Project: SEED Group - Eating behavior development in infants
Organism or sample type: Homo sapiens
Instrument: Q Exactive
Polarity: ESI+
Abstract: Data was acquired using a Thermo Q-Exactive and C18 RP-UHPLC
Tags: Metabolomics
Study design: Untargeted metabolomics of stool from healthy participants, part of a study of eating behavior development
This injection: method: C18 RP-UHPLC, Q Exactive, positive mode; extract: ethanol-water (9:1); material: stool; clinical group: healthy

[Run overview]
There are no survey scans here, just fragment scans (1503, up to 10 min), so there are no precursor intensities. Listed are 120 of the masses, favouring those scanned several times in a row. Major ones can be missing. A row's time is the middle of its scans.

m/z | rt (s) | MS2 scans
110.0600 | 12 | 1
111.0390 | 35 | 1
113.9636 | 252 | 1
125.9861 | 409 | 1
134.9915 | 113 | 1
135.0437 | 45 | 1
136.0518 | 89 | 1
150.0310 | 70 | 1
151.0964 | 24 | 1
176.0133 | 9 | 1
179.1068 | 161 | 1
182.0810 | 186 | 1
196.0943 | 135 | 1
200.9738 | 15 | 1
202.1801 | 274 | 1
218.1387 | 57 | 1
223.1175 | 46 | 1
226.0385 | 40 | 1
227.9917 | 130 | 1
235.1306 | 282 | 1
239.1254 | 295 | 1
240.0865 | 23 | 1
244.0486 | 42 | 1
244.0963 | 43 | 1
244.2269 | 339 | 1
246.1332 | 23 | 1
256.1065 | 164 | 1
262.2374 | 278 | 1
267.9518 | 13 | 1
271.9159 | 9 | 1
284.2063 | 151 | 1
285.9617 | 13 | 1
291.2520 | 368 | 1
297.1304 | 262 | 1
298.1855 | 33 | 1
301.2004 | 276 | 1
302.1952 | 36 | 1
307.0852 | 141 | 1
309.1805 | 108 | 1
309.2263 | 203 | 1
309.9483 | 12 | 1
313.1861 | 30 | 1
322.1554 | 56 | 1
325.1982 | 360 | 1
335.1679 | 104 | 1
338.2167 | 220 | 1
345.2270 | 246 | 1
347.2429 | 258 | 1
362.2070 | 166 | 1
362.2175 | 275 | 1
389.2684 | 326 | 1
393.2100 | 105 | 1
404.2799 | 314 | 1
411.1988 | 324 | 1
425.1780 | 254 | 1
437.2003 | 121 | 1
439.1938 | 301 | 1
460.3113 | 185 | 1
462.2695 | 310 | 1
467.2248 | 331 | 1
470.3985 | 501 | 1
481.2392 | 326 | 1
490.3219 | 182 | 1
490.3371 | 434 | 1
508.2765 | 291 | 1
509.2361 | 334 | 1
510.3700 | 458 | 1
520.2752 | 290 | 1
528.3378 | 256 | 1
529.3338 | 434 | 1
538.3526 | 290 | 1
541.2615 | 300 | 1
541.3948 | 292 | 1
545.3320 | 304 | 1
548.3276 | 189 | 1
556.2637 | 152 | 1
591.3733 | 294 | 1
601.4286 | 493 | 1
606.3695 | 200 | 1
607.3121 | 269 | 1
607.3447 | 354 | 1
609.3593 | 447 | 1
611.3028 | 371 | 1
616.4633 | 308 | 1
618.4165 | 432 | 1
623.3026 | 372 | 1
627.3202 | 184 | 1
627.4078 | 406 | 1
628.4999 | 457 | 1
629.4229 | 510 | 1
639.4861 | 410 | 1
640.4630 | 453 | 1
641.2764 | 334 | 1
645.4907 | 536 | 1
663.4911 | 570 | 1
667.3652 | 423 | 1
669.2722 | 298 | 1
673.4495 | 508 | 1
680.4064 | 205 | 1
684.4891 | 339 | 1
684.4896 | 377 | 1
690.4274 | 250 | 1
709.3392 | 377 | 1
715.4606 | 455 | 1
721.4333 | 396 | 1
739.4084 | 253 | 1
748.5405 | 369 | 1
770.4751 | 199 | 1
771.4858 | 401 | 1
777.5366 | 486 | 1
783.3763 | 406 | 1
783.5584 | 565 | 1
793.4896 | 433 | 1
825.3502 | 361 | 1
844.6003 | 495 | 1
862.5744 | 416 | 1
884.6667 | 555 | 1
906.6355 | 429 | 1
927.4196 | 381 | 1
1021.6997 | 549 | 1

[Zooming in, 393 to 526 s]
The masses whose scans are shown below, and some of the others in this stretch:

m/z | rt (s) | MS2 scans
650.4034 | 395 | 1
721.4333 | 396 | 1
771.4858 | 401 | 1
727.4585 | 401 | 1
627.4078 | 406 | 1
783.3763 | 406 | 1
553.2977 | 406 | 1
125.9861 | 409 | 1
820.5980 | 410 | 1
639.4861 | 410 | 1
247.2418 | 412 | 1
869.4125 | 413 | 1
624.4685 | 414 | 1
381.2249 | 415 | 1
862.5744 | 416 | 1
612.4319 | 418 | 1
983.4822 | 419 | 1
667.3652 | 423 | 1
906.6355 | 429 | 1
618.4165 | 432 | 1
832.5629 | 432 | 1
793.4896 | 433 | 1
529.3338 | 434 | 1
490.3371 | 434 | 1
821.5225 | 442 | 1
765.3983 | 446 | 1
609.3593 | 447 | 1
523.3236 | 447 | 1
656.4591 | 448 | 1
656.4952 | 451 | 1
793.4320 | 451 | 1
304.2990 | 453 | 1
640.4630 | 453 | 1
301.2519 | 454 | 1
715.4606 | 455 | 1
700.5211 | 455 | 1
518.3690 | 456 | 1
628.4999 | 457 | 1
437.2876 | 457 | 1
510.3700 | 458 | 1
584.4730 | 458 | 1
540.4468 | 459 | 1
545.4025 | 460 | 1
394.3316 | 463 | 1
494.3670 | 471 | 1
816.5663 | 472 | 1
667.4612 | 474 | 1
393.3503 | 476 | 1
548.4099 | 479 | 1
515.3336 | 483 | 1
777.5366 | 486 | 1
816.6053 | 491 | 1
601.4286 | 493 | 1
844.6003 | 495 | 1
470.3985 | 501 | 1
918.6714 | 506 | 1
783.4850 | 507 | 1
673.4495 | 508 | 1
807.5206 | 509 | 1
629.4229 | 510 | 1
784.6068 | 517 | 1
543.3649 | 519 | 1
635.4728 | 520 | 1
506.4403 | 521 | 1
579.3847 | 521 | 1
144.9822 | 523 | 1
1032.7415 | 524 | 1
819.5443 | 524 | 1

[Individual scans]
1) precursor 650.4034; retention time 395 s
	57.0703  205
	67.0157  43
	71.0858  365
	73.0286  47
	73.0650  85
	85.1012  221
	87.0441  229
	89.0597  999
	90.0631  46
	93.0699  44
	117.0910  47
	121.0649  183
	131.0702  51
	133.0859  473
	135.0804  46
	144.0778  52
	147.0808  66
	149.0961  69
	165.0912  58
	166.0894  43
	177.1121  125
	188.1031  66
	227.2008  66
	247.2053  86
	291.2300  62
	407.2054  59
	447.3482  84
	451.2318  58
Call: Low-mass fragments fit 149.0961 C10H13O+, 131.0702 C6H11O3+, 121.0649 C8H9O+, 89.0597 C4H9O2+, 87.0441 C4H7O2+, 85.1012 C6H13+, 73.0650 C4H9O+, 71.0858 C5H11+, 57.0703 C4H9+. Commonly read as 89.0597 (polyethylene glycol unit), though other structures fit.

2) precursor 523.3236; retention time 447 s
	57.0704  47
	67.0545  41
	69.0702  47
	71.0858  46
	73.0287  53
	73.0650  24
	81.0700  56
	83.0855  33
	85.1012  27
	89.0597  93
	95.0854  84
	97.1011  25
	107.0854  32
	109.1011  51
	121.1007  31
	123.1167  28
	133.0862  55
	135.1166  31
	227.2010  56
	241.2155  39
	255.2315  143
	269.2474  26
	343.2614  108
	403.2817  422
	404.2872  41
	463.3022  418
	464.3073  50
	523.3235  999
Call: Ion C27H48NaO8+, likely [M+Na]+ of C27H48O8; structure open. Estimated probability 0.98.
Peaks: 523.3235: precursor | 463.3022: C25H44NaO6+ (loss of C2H4O2) | 403.2817: C23H40NaO4+ | 343.2614: C21H36NaO2+ | 269.2474: C17H33O2+ | 255.2315: C16H31O2+ | 241.2155: C15H29O2+ | 227.2010: C14H27O2+ | 135.1166: C10H15+ | 123.1167: C9H15+ | 121.1007: C9H13+ | 109.1011: C8H13+ | 107.0854: C8H11+ | 97.1011: C7H13+ | 95.0854: C7H11+ | 85.1012: C6H13+ | 83.0855: C6H11+ | 81.0700: C6H9+ | 73.0650: C4H9O+ | 73.0287: C3H5O2+ | 71.0858: C5H11+ | 69.0702: C5H9+ | 67.0545: C5H7+ | 57.0704: C4H9+
Structure candidates for C27H48O8 [M+Na]+, most likely first: 2,3-diacetyloxypropyl 12-acetyloxyoctadecanoate, CCCCCCC(CCCCCCCCCCC(=O)OCC(COC(C)=O)OC(C)=O)OC(C)=O: 12% | other: 88%

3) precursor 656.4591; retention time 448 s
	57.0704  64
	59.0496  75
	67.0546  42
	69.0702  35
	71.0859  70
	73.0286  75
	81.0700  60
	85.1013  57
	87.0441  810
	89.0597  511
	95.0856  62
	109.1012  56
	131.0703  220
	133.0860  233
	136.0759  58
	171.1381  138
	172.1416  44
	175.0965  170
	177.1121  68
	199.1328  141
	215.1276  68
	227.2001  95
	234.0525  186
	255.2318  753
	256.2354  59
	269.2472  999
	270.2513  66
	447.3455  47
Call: Ion C32H66NO12+, likely [M+NH4]+ of C32H62O12; structure open. Estimated probability 0.93.
Peaks: 269.2472: C17H33O2+ | 255.2318: C16H31O2+ | 234.0525: C12H10O5+• | 227.2001: C14H27O2+ | 215.1276: C11H19O4+ | 199.1328: C11H19O3+ | 177.1121: C8H17O4+ | 175.0965: C8H15O4+ | 171.1381: C10H19O2+ | 131.0703: C6H11O3+ | 109.1012: C8H13+ | 95.0856: C7H11+ | 89.0597: C4H9O2+ | 87.0441: C4H7O2+ | 85.1013: C6H13+ | 81.0700: C6H9+ | 73.0286: C3H5O2+ | 71.0859: C5H11+ | 67.0546: C5H7+ | 59.0496: C3H7O+ | 57.0704: C4H9+

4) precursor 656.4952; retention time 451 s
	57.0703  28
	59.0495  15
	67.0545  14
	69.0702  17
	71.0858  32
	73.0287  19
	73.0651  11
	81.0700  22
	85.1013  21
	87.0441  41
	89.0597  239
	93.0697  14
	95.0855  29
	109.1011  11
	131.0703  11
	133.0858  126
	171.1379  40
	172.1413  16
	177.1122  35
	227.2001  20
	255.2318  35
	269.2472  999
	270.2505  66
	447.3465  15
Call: Ion C33H70NO11+, likely [M+NH4]+ of C33H66O11; structure open. Estimated probability 0.91. Likely class: Fatty Acyls.
Peaks: 269.2472: C17H33O2+ | 89.0597: C4H9O2+ | 87.0441: C4H7O2+
Structure candidates for C33H66O11 [M+NH4]+, most likely first: CCCCCCCCCCCCCCC(=O)OCCOCCOCCOCCOCCOCCOCCOCCOCCO (in silico): 16% | CC(C)CCCCCCCCCCCC(=O)OCCOCCOCCOCCOCCOCCOCCOCCOCCO (in silico): 3% | other: 81%

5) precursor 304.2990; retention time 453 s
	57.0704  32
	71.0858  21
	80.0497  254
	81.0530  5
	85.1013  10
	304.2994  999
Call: [M]+ of C21H38N: Cetylpyridinium, CCCCCCCCCCCCCCCC[n+]1ccccc1, or an isomer much like it. Estimated probability 0.98. Likely class: Pyridines and derivatives.
Peaks: 304.2994: precursor | 80.0497: C5H6N+ | 71.0858: C5H11+ | 57.0704: C4H9+

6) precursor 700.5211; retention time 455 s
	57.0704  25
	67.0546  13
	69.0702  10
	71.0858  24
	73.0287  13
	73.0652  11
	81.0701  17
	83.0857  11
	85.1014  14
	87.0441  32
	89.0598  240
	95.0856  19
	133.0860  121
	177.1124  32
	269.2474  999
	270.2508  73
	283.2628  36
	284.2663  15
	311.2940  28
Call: Ion C35H74NO12+, likely [M+NH4]+ of C35H70O12; structure open. Estimated probability 0.92. Likely class: Fatty Acyls.
Peaks: 269.2474: C17H33O2+ | 89.0598: C4H9O2+
Structure candidates for C35H70O12 [M+NH4]+, most likely first: CCCCCCCCCCCCCCC(=O)OCCOCCOCCOCCOCCOCCOCCOCCOCCOCCO (in silico): 16% | CC(C)CCCCCCCCCCCC(=O)OCCOCCOCCOCCOCCOCCOCCOCCOCCOCCO (in silico): 3% | other: 81%

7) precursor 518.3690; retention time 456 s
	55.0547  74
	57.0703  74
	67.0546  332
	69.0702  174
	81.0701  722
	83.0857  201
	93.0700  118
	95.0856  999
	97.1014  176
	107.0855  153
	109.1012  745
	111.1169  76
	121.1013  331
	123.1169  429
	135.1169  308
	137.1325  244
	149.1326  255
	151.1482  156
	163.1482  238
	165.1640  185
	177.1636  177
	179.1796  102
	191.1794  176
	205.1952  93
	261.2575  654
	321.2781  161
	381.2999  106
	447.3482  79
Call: Ion C27H52NO8+, likely [M+NH4]+ of C27H48O8; structure open. Estimated probability 0.95. Likely class: Carboxylic acids and derivatives.
Peaks: 381.2999: C23H41O4+ | 321.2781: C21H37O2+ | 261.2575: C19H33+ | 205.1952: C15H25+ | 191.1794: C14H23+ | 179.1796: C13H23+ | 177.1636: C13H21+ | 165.1640: C12H21+ | 163.1482: C12H19+ | 151.1482: C11H19+ | 149.1326: C11H17+ | 137.1325: C10H17+ | 135.1169: C10H15+ | 123.1169: C9H15+ | 121.1013: C9H13+ | 111.1169: C8H15+ | 109.1012: C8H13+ | 107.0855: C8H11+ | 97.1014: C7H13+ | 95.0856: C7H11+ | 93.0700: C7H9+ | 83.0857: C6H11+ | 81.0701: C6H9+ | 69.0702: C5H9+ | 67.0546: C5H7+ | 57.0703: C4H9+ | 55.0547: C4H7+

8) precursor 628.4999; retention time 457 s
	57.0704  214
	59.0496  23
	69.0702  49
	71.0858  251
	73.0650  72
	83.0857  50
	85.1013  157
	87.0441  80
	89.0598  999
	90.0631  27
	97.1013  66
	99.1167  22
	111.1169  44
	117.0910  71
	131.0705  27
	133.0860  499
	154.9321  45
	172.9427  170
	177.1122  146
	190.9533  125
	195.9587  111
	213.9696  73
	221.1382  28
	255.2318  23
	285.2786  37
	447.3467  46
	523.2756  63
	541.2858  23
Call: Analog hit: Polidocanol | CCCCCCCCCCCCOCCOCCOCCOCCOCCOCCOCCOCCOCCO | [M+NH4]+ | delta +28.0313 | +C2H4. (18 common, 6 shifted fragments) That gives C32H66O10 ([M+NH4]+). Reads as C2H4 more (chain two carbons longer, or two methyls). Treat the relationship as a lead only.
Peaks: 285.2786: C18H37O2+ | 221.1382: C10H21O5+ | 177.1122: C8H17O4+ | 131.0705: C6H11O3+ | 117.0910: C6H13O2+ | 111.1169: C8H15+ | 99.1167: C7H15+ | 97.1013: C7H13+ | 89.0598: C4H9O2+ | 87.0441: C4H7O2+ | 85.1013: C6H13+ | 83.0857: C6H11+ | 73.0650: C4H9O+ | 71.0858: C5H11+ | 69.0702: C5H9+ | 57.0704: C4H9+

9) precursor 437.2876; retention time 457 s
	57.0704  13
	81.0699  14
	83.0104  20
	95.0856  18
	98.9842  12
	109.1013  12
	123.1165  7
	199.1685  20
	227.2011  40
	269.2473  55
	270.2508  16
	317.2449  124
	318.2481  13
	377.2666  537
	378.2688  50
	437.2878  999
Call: Ion C23H42NaO6+, likely [M+Na]+ of C23H42O6; structure open. Estimated probability 0.99. Likely class: Fatty Acyls.
Peaks: 437.2878: precursor | 377.2666: C21H38NaO4+ (loss of C2H4O2) | 317.2449: C19H34NaO2+ | 269.2473: C17H33O2+ | 227.2011: C14H27O2+
Structure candidates for C23H42O6 [M+Na]+, most likely first: methyl 9,10-diacetyloxyoctadecanoate, CCCCCCCCC(OC(C)=O)C(CCCCCCCC(=O)OC)OC(C)=O: 26% | methyl 9,13-diacetyloxyoctadecanoate, CCCCCC(CCCC(CCCCCCCC(=O)OC)OC(C)=O)OC(C)=O: 4% | other: 70%

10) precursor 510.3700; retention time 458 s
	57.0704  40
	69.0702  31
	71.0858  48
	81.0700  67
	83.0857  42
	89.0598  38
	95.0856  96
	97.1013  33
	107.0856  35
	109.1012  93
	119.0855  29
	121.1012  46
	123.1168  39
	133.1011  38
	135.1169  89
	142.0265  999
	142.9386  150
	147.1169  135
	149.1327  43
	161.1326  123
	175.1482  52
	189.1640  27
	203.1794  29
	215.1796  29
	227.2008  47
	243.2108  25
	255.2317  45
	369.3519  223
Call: [M+H]+ of C29H52NO4P; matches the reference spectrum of CC(C)CCCC(C)C1CCC2C3CC=C4CC(OP(=O)(O)OCCN)CCC4(C)C3CCC12C.
Peaks: 369.3519: C27H45+ from *C1CCC2(C)C(=CCC3C2CCC2(C)C(C(C)CCCC(C)C)CCC32)C1 | 243.2108: C18H27+ | 215.1796: C16H23+ | 203.1794: C15H23+ | 189.1640: C14H21+ | 175.1482: C13H19+ | 161.1326: C12H17+ | 149.1327: C11H17+ | 147.1169: C11H15+ | 142.0265: C2H9NO4P+ | 135.1169: C10H15+ | 123.1168: C9H15+ | 121.1012: C9H13+ | 119.0855: C9H11+ | 109.1012: C8H13+ | 107.0856: C8H11+ | 97.1013: C7H13+ | 95.0856: C7H11+ | 83.0857: C6H11+ | 81.0700: C6H9+ | 71.0858: C5H11+ from *CCC(C)C | 69.0702: C5H9+

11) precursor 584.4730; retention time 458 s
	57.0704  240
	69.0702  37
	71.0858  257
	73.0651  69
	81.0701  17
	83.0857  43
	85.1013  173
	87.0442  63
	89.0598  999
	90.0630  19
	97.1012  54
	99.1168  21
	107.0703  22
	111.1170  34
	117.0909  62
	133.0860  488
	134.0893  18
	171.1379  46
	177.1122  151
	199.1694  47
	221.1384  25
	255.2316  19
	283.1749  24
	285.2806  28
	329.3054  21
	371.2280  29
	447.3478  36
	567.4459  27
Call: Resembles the [M+NH4]+ spectrum of Polidocanol (CCCCCCCCCCCCOCCOCCOCCOCCOCCOCCOCCOCCOCCO, m/z 600.4681); the precursor differs by -O. (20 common, 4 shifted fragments) That gives C30H62O9 ([M+NH4]+). Suggests one oxygen fewer (a deoxy form). The link is tentative.
Peaks: 567.4459: C30H63O9+ (loss of NH3) | 283.1749: C12H27O7+ | 221.1384: C10H21O5+ | 177.1122: C8H17O4+ | 117.0909: C6H13O2+ | 111.1170: C8H15+ | 107.0703: C4H11O3+ | 99.1168: C7H15+ | 97.1012: C7H13+ | 89.0598: C4H9O2+ | 87.0442: C4H7O2+ | 85.1013: C6H13+ | 83.0857: C6H11+ | 73.0651: C4H9O+ | 71.0858: C5H11+ | 69.0702: C5H9+ | 57.0704: C4H9+

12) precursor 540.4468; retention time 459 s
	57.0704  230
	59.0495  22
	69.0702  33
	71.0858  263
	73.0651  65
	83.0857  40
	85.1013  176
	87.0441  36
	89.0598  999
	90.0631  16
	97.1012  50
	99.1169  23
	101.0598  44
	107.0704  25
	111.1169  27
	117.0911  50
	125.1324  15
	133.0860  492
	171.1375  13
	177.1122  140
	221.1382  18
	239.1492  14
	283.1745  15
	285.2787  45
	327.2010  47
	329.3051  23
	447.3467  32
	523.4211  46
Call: Ion C28H62NO8+, likely [M+NH4]+ of C28H58O8; structure open. Estimated probability 0.98. Likely class: Organooxygen compounds.
Peaks: 523.4211: C28H59O8+ (loss of NH3) | 327.2010: C14H31O8+ | 285.2787: C18H37O2+ | 117.0911: C6H13O2+ | 101.0598: C5H9O2+ | 97.1012: C7H13+ | 85.1013: C6H13+ | 83.0857: C6H11+ | 73.0651: C4H9O+ | 71.0858: C5H11+ | 57.0704: C4H9+
Structure candidates for C28H58O8 [M+NH4]+, most likely first: CCCCCCCCCCCCCCOCCOCCOCCOCCOCCOCCOCCO: 48% | other: 52%

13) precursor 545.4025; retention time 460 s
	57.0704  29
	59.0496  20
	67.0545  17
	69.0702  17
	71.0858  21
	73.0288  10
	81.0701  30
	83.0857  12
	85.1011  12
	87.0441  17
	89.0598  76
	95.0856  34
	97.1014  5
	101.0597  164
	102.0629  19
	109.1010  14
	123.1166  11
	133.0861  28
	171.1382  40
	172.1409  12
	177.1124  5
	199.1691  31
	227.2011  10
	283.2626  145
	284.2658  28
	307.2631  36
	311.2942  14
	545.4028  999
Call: Elutes with scan 12, and together they fit one molecule, C28H58O8, as [M+NH4]+ there and [M+Na]+ here. Tentatively CCCCCCCCCCCCCCOCCOCCOCCOCCOCCOCCOCCO or a related isomer (C28H58O8, [M+Na]+). Estimated probability 0.50. Likely class: Organooxygen compounds. Another ion of the same compound would help confirm this.
Peaks: 545.4028: precursor | 311.2942: C20H39O2+ | 283.2626: C18H35O2+ | 227.2011: C14H27O2+ | 199.1691: C12H23O2+ | 171.1382: C10H19O2+ | 123.1166: C9H15+ | 109.1010: C8H13+ | 101.0597: C5H9O2+ | 95.0856: C7H11+ | 87.0441: C4H7O2+ | 85.1011: C6H13+ | 83.0857: C6H11+ | 81.0701: C6H9+ | 73.0288: C3H5O2+ | 71.0858: C5H11+ | 69.0702: C5H9+ | 67.0545: C5H7+ | 59.0496: C3H7O+ | 57.0704: C4H9+

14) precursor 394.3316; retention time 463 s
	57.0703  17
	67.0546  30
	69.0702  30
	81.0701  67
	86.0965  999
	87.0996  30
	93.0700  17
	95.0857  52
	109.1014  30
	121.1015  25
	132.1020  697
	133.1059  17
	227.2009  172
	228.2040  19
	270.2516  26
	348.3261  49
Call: C24H43NO3, seen as [M+H]+: FA 18:2 amide of leucine. (N-acyl amide).
Peaks: 348.3261: C23H42NO+ (loss of CH2O2) | 227.2009: C14H27O2+ | 132.1020: C6H14NO2+ | 121.1015: C9H13+ | 109.1014: C8H13+ | 95.0857: C7H11+ | 93.0700: C7H9+ | 86.0965: C5H12N+ | 81.0701: C6H9+ | 69.0702: C5H9+ | 67.0546: C5H7+ | 57.0703: C4H9+

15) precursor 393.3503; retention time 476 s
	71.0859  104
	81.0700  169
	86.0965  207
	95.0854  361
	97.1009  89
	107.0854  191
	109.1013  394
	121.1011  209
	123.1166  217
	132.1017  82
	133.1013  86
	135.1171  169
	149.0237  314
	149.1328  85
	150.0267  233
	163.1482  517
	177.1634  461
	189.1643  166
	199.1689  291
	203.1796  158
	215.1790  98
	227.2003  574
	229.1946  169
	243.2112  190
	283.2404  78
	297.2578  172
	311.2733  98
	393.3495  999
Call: Low-mass fragments fit 163.1482 C12H19+, 149.1328 C11H17+, 135.1171 C10H15+, 123.1166 C9H15+, 121.1011 C9H13+, 109.1013 C8H13+, 107.0854 C8H11+, 97.1009 C7H13+, 95.0854 C7H11+, 86.0965 C5H12N+, 81.0700 C6H9+, 71.0859 C5H11+. Commonly read as 86.0965 (leucine or isoleucine immonium), though other structures fit.

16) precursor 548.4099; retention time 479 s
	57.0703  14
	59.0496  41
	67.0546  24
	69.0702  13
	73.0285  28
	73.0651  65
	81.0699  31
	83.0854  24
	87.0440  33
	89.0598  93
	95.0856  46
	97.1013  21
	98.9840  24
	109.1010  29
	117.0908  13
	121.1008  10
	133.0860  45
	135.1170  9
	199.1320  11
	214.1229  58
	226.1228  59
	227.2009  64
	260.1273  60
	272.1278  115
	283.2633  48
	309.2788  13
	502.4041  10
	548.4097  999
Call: Low-mass fragments fit 135.1170 C10H15+, 121.1008 C9H13+, 109.1010 C8H13+, 97.1013 C7H13+, 95.0856 C7H11+, 89.0598 C4H9O2+, 87.0440 C4H7O2+, 83.0854 C6H11+, 81.0699 C6H9+, 73.0651 C4H9O+, 73.0285 C3H5O2+, 69.0702 C5H9+, 67.0546 C5H7+, 59.0496 C3H7O+, 57.0703 C4H9+. Commonly read as 89.0598 (polyethylene glycol unit), though other structures fit.

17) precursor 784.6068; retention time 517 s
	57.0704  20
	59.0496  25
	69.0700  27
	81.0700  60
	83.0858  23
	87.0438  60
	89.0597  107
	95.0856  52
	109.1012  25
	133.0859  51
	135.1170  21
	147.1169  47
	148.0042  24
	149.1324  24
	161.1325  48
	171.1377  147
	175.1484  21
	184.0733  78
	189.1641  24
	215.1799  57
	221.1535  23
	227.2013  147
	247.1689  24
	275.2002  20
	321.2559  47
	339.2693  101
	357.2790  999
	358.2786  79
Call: Ion formula probably C48H82NO7+. Another ion of the same compound would help confirm this. Estimated probability 0.50.
Peaks: 357.2790: C24H37O2+ | 339.2693: C24H35O+ | 227.2013: C14H27O2+ | 215.1799: C16H23+ | 171.1377: C10H19O2+ | 161.1325: C12H17+ | 147.1169: C11H15+ | 95.0856: C7H11+ | 87.0438: C4H7O2+ | 81.0700: C6H9+

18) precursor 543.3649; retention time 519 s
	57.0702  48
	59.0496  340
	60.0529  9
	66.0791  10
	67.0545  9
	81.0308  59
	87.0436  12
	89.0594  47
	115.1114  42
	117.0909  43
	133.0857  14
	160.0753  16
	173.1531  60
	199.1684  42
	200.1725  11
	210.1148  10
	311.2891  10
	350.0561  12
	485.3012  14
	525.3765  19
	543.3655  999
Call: Ranked ion formulas (unconfirmed): C31H52NaO6+, score 0.15. Low-mass fragments fit 117.0909 C6H13O2+, 89.0594 C4H9O2+, 59.0496 C3H7O+, 57.0702 C4H9+.

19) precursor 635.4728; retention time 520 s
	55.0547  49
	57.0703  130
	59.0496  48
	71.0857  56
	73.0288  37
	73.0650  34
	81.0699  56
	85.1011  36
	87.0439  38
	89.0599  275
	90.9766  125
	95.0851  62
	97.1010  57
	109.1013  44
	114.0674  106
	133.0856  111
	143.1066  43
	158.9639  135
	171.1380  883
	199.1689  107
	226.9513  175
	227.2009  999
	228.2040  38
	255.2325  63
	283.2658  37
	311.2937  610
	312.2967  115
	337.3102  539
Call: Ion formula probably C34H67O10+. Estimated probability 0.61.
Peaks: 337.3102: C22H41O2+ | 311.2937: C20H39O2+ | 255.2325: C16H31O2+ | 227.2009: C14H27O2+ | 199.1689: C12H23O2+ | 171.1380: C10H19O2+ | 143.1066: C8H15O2+ | 109.1013: C8H13+ | 97.1010: C7H13+ | 95.0851: C7H11+ | 81.0699: C6H9+ | 71.0857: C5H11+ | 59.0496: C3H7O+ | 57.0703: C4H9+ | 55.0547: C4H7+
Structure candidates for C34H66O10 [M+H]+, most likely first: CCCCCCCCCCCC(=O)OCCOCCOCCOCCOCCOCCOCCOC(=O)CCCCCCC: 44% | other: 56%

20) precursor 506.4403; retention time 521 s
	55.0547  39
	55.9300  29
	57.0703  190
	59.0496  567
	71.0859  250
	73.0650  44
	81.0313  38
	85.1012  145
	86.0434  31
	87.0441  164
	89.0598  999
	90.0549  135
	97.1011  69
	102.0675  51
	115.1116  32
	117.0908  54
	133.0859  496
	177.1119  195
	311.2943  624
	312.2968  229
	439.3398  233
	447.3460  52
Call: Likely 2-[2-[2-(2-ethoxyethoxy)ethoxy]ethoxy]ethyl octadecanoate, CCCCCCCCCCCCCCCCCC(=O)OCCOCCOCCOCCOCC or a close isomer (C28H56O6, [M+NH4]+). Estimated probability 0.71.
Peaks: 117.0908: C6H13O2+ | 97.1011: C7H13+ | 87.0441: C4H7O2+ | 85.1012: C6H13+ | 73.0650: C4H9O+ | 71.0859: C5H11+ | 59.0496: C3H7O+ | 57.0703: C4H9+

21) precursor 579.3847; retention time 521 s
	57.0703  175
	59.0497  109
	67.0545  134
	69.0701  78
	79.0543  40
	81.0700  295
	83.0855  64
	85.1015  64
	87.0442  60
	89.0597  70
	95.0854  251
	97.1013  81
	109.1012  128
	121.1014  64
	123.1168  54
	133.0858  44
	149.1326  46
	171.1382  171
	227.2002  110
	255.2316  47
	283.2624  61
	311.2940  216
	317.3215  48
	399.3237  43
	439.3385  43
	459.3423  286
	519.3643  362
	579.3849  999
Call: Ion formula probably C31H56NaO8+. Estimated probability 0.56.
Peaks: 579.3849: precursor | 519.3643: C29H52NaO6+ (loss of C2H4O2) | 459.3423: C27H48NaO4+ | 439.3385: C24H48NaO5+ | 399.3237: C25H44NaO2+ | 317.3215: C23H41+ | 311.2940: C20H39O2+ | 283.2624: C18H35O2+ | 255.2316: C16H31O2+ | 227.2002: C14H27O2+ | 171.1382: C10H19O2+ | 149.1326: C11H17+ | 123.1168: C9H15+ | 121.1014: C9H13+ | 109.1012: C8H13+ | 97.1013: C7H13+ | 95.0854: C7H11+ | 87.0442: C4H7O2+ | 85.1015: C6H13+ | 83.0855: C6H11+ | 81.0700: C6H9+ | 79.0543: C6H7+ | 69.0701: C5H9+ | 67.0545: C5H7+ | 59.0497: C3H7O+ | 57.0703: C4H9+

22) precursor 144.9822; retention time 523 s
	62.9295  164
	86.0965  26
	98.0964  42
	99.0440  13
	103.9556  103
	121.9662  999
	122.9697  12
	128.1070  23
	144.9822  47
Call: Reads as inorganic or metal-containing ion. Estimated probability 0.80.

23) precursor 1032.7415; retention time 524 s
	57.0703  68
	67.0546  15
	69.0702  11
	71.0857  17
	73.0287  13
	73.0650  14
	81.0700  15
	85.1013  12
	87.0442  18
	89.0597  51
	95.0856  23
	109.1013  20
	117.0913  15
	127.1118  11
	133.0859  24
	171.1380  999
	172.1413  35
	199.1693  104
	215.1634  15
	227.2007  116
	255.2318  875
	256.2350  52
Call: Low-mass fragments fit 171.1380 C10H19O2+, 89.0597 C4H9O2+, 57.0703 C4H9+.

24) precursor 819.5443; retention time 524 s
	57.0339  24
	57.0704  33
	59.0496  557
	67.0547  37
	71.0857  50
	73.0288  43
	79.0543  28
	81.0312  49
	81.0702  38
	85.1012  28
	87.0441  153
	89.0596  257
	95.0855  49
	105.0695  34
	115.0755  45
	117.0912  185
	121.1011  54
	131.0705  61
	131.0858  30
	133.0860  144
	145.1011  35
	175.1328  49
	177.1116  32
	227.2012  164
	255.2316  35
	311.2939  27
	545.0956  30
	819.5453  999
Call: Low-mass fragments fit 145.1011 C11H13+, 131.0858 C10H11+, 131.0705 C6H11O3+, 121.1011 C9H13+, 117.0912 C6H13O2+, 115.0755 C6H11O2+, 105.0695 C8H9+, 95.0855 C7H11+, 89.0596 C4H9O2+, 87.0441 C4H7O2+, 81.0702 C6H9+, 73.0288 C3H5O2+, 71.0857 C5H11+, 67.0547 C5H7+, 59.0496 C3H7O+, 57.0704 C4H9+. Commonly read as 89.0596 (polyethylene glycol unit), though other structures fit.

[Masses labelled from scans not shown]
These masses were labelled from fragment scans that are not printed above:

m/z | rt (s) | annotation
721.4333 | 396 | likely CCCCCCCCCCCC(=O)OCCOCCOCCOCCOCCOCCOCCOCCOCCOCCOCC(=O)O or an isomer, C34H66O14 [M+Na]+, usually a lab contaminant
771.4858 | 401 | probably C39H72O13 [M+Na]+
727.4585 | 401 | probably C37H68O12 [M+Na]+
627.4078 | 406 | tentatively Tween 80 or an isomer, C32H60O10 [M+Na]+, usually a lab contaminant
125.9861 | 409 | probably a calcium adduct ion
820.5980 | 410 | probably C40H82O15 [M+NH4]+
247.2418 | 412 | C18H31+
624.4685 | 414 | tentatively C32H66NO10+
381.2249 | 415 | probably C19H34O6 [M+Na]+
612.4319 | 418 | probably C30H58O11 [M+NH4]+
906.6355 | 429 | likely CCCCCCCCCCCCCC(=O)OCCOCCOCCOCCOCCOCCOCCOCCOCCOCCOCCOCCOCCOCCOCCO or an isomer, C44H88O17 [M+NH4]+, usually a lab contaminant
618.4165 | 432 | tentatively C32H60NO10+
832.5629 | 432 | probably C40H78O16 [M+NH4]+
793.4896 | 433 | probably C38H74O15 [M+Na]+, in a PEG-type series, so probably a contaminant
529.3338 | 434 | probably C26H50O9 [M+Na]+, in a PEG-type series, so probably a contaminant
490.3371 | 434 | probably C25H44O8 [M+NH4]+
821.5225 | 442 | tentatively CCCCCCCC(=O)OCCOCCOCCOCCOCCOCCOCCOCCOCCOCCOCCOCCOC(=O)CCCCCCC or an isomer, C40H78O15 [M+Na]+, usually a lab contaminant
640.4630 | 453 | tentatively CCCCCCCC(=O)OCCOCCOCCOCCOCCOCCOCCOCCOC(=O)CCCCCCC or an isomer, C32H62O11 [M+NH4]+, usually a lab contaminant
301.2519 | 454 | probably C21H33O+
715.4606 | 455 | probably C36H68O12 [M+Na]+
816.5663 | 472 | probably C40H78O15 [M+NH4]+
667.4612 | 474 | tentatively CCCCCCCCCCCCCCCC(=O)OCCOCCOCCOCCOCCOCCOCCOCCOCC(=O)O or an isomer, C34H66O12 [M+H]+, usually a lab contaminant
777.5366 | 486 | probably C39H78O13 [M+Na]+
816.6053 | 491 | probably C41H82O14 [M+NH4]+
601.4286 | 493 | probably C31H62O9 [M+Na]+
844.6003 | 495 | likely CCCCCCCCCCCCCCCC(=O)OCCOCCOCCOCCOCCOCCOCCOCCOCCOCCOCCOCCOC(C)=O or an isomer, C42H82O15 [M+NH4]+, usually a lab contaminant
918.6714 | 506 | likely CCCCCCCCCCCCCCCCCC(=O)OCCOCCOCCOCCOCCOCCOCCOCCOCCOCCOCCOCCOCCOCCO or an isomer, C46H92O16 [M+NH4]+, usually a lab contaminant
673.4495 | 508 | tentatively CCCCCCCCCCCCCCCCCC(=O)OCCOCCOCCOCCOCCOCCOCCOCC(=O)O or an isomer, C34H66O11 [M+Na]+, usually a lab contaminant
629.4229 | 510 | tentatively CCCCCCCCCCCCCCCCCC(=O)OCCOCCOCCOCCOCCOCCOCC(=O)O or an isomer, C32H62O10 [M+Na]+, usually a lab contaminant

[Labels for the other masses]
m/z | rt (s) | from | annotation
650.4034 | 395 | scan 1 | not assigned
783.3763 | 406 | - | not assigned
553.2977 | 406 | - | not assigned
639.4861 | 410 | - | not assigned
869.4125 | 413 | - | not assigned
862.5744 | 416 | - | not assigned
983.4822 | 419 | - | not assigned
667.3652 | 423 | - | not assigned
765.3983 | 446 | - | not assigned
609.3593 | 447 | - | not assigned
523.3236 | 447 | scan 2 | probably C27H48O8 [M+Na]+
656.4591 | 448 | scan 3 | probably C32H62O12 [M+NH4]+
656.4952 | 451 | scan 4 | probably C33H66O11 [M+NH4]+
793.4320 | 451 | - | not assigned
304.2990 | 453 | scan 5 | Cetylpyridinium or an isomer, C21H38N [M]+, usually a lab contaminant
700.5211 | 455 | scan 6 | probably C35H70O12 [M+NH4]+
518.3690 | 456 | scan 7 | probably C27H48O8 [M+NH4]+
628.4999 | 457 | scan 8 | probably C32H66O10 [M+NH4]+, in a PEG-type series, so probably a contaminant
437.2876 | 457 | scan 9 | probably C23H42O6 [M+Na]+
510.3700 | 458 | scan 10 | putatively CC(C)CCCC(C)C1CCC2C3CC=C4CC(OP(=O)(O)OCCN)CCC4(C)C3CCC12C, C29H52NO4P [M+H]+
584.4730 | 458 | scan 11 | probably C30H62O9 [M+NH4]+, in a PEG-type series, so probably a contaminant
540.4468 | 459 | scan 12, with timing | probably [M+NH4]+ of the molecule that gives 545.4025 (tentatively CCCCCCCCCCCCCCOCCOCCOCCOCCOCCOCCOCCO or an isomer), usually a lab contaminant
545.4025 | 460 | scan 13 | tentatively CCCCCCCCCCCCCCOCCOCCOCCOCCOCCOCCOCCO or an isomer, C28H58O8 [M+Na]+, usually a lab contaminant
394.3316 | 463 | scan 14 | putatively FA 18:2 amide of leucine, C24H43NO3 [M+H]+
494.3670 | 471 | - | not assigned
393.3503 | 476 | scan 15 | not assigned
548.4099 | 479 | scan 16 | not assigned
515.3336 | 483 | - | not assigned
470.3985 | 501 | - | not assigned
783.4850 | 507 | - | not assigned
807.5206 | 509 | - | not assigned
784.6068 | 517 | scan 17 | tentatively C48H82NO7+
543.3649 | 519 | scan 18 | not assigned
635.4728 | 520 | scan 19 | tentatively C34H67O10+
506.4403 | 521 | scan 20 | likely 2-[2-[2-(2-ethoxyethoxy)ethoxy]ethoxy]ethyl octadecanoate or an isomer, C28H56O6 [M+NH4]+, usually a lab contaminant
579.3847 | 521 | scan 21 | tentatively C31H56NaO8+
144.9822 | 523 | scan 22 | probably an inorganic or metal-containing ion
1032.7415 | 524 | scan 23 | not assigned
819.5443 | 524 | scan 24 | not assigned

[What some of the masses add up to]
- At 460 s, 2 masses probably come from one molecule, tentatively CCCCCCCCCCCCCCOCCOCCOCCOCCOCCOCCOCCO or an isomer (C28H58O8), usually a lab contaminant: 545.4025 [M+Na]+ and 540.4468 [M+NH4]+.